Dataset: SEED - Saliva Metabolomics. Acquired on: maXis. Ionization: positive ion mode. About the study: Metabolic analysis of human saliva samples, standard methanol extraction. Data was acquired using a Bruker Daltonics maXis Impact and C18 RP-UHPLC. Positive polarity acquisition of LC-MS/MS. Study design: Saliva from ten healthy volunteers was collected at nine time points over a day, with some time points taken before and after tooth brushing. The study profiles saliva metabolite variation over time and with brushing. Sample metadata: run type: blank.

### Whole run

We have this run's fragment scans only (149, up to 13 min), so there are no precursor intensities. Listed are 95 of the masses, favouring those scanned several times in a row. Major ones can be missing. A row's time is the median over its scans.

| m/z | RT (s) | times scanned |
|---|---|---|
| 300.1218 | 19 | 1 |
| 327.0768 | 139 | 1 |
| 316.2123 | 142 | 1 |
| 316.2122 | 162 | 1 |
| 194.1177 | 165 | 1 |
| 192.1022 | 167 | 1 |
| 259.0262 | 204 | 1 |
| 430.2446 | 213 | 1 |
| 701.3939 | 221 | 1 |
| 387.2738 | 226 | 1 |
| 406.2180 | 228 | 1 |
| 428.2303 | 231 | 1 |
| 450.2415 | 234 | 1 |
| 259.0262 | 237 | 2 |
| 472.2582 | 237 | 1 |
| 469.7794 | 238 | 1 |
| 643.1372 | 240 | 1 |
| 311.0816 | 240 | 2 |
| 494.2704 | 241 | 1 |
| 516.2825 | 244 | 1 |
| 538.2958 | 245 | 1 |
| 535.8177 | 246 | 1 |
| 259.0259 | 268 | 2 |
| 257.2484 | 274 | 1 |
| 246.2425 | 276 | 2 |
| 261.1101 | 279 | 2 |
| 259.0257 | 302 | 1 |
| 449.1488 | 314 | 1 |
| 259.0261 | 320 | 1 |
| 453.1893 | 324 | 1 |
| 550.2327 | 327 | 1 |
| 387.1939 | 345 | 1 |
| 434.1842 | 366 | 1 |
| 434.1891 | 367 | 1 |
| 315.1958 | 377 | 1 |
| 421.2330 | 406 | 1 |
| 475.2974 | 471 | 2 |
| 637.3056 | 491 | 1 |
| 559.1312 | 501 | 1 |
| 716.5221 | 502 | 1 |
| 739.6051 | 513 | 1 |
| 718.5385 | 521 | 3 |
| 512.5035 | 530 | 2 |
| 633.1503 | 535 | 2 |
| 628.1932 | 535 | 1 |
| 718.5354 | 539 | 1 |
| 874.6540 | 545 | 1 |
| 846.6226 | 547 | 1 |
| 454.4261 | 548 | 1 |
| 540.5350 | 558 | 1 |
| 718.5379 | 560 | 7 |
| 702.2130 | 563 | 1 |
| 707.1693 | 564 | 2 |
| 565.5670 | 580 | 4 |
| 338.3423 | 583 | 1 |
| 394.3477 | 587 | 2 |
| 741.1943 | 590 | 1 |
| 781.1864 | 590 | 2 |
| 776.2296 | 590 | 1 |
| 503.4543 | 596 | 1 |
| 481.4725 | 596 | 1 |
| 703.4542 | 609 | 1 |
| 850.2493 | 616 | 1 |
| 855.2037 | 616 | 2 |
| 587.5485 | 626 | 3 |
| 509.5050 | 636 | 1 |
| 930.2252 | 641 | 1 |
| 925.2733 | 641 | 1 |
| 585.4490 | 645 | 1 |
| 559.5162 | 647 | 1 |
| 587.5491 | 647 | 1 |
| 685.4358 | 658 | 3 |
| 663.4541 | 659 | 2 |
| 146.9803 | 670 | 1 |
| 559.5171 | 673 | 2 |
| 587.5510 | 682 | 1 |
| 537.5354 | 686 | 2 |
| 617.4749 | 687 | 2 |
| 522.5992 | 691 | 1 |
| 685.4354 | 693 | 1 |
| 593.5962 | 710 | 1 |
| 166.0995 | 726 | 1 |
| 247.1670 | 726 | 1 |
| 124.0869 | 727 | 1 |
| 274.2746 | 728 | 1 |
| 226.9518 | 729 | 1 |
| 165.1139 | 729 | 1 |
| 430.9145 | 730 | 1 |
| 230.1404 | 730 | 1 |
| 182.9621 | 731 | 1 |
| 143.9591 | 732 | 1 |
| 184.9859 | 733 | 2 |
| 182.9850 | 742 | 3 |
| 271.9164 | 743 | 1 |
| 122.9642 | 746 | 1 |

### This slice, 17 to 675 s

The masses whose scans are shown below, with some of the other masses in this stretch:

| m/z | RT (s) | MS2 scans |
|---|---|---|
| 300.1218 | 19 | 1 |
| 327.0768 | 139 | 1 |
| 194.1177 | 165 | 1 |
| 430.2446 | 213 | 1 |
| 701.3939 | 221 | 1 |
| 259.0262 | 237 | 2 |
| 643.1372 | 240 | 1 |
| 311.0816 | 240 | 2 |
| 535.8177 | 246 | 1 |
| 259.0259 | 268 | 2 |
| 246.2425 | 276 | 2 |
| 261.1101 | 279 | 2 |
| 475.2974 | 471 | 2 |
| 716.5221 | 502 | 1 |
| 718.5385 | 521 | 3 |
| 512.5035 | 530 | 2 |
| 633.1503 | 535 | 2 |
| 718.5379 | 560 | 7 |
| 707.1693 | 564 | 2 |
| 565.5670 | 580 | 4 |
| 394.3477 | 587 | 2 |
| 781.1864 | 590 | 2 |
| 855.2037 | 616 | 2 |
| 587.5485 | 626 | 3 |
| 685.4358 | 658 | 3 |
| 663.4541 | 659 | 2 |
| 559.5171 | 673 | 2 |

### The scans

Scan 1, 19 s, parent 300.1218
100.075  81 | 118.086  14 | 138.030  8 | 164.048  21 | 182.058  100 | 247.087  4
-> By mass alone: 118.086 C5H12NO2+. Formula candidates: C17H18NO4+ 0.47; C10H23NO7P+ 0.25; C15H19NNaO4+ 0.12.

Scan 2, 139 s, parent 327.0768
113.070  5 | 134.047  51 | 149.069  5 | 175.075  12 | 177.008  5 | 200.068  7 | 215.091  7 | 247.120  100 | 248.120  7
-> Mass differences fit SO3 to 247.120. Formula candidates: C12H15N4O5S+ 0.53. Top candidate: [M+H]+ of C12H14N4O5S. If C12H15N4O5S+: assigned ions: 247.120 C12H15N4O2+, 200.068 C7H10N3O4+.

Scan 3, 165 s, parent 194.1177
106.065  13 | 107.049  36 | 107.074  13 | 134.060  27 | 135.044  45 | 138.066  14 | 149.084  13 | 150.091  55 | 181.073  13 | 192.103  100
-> C11H16NO2+; most likely C11H15NO2 as [M+H]+. No structure assigned. Estimated probability 0.91.
Assigned peaks: 106.065 = C7H8N+ (loss of C4H8O2) | 107.049 = C7H7O+ (loss of C4H9NO) | 134.060 = C8H8NO+ (loss of C3H8O) | 135.044 = C8H7O2+ (loss of C3H9N) | 150.091 = C9H12NO+ (loss of C2H4O)

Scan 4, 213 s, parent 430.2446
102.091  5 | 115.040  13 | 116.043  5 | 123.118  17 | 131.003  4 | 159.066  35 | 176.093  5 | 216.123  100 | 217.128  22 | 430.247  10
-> Likely COC(=O)CCC(=O)OCCN1C(C)(C)CC(OC(=O)CCC(=O)OC)CC1(C)C (C21H35NO8, [M+H]+). Estimated probability 0.78.
Chance of each structure for C21H35NO8 [M+H]+: 78% COC(=O)CCC(=O)OCCN1C(C)(C)CC(OC(=O)CCC(=O)OC)CC1(C)C | 22% not listed
Assigned peaks: 102.091 = C5H12NO+ | 115.040 = C5H7O3+ | 123.118 = C9H15+ | 159.066 = C7H11O4+ | 176.093 = C7H14NO4+ | 216.123 = C10H18NO4+ | 430.247 = precursor

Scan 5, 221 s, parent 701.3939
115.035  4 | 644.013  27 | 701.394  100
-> Composition C30H62NaO16+; not identified further. This ion alone may not settle the call.

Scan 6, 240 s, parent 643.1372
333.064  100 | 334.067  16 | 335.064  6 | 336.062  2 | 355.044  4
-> Tentative composition C24H28N8NaO8S2+. Estimated probability 0.79.

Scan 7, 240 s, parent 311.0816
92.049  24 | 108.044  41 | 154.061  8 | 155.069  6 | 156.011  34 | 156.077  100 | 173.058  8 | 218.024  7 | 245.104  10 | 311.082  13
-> Putatively Sulfadimethoxine (C12H14N4O4S, [M+H]+): c1c(NS(=O)(=O)c2ccc(N)cc2)nc(OC)nc1OC Could also be Sulfadoxine (COc1ncnc(NS(=O)(=O)c2ccc(N)cc2)c1OC).
Assigned peaks: 92.049 = C6H6N+ | 108.044 = C6H6NO+ | 154.061 = C6H8N3O2+ | 156.011 = C6H6NO2S+ | 156.077 = C6H10N3O2+ | 218.024 = C6H8N3O4S+ (loss of C6H7N) | 245.104 = C12H13N4O2+ (loss of H2O2S) | 311.082 = precursor

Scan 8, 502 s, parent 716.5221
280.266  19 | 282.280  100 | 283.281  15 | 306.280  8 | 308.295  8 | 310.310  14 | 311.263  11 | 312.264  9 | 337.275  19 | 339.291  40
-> Tentative composition C39H75NO8P+. Estimated probability 0.71.
Assigned peaks: 280.266 = C18H34NO+ | 282.280 = C18H36NO+ | 306.280 = C20H36NO+ | 308.295 = C20H38NO+ | 310.310 = C20H40NO+ | 337.275 = C21H37O3+ | 339.291 = C21H39O3+

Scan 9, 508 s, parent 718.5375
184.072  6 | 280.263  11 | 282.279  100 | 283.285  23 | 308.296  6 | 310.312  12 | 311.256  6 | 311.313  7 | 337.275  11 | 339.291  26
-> C39H77NO8P+; most likely C39H76NO8P as [M+H]+. No structure assigned. Estimated probability 0.79.
Chance of each structure for C39H76NO8P [M+H]+: 23% CCCCCCCCC=CCCCCCCCC(=O)OCC(O)COP(=O)(O)OCCNC(=O)CCCCCCCCCCCCCCC | 77% not listed
Assigned peaks: 280.263 = C18H34NO+ | 282.279 = C18H36NO+ | 308.296 = C20H38NO+ | 310.312 = C20H40NO+ | 311.256 = C19H35O3+ | 337.275 = C21H37O3+ | 339.291 = C21H39O3+

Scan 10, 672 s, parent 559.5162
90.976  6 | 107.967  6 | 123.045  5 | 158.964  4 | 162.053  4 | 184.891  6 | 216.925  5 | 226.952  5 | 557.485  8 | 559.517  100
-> Likely inorganic or metal-containing ion. A better scan would help confirm this. Estimated probability 0.54.

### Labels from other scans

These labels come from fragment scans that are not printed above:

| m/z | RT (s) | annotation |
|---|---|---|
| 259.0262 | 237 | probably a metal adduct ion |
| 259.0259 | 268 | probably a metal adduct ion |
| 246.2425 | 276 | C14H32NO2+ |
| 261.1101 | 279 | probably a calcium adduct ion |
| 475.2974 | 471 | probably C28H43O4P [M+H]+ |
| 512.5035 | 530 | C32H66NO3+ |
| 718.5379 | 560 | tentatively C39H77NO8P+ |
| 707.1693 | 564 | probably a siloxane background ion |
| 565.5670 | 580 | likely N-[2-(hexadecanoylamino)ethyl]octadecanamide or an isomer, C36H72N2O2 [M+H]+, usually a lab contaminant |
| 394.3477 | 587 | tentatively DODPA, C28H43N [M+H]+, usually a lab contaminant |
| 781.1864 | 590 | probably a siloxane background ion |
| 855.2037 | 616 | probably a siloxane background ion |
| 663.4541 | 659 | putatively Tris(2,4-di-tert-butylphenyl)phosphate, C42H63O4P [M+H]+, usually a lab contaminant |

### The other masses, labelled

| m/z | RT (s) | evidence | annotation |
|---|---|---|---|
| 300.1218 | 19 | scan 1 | no label |
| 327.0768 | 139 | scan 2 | no label |
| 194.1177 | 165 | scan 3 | probably C11H15NO2 [M+H]+ |
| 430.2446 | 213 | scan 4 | likely COC(=O)CCC(=O)OCCN1C(C)(C)CC(OC(=O)CCC(=O)OC)CC1(C)C, C21H35NO8 [M+H]+, usually a lab contaminant |
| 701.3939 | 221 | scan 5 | probably C30H62NaO16+ |
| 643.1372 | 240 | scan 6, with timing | probably [2M+Na]+ of the molecule that gives 311.0816 (putatively Sulfadimethoxine or an isomer), often an added standard |
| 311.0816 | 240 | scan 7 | putatively Sulfadimethoxine or an isomer, C12H14N4O4S [M+H]+, often an added standard |
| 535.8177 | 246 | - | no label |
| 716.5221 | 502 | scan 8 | tentatively C39H75NO8P+ |
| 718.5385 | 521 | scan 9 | probably C39H76NO8P [M+H]+ |
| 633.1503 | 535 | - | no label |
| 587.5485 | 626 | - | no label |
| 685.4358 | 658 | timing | probably [M+Na]+ of the molecule that gives 663.4541 (putatively Tris(2,4-di-tert-butylphenyl)phosphate), usually a lab contaminant |
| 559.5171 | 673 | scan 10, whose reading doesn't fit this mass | no label |

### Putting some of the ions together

- At 240 s, 2 masses probably come from one molecule, putatively Sulfadimethoxine or an isomer (C12H14N4O4S), often an added standard: 311.0816 [M+H]+ and 643.1372 [2M+Na]+.
- At 659 s, 2 masses probably come from one molecule, putatively Tris(2,4-di-tert-butylphenyl)phosphate (C42H63O4P), usually a lab contaminant: 663.4541 [M+H]+ and 685.4358 [M+Na]+.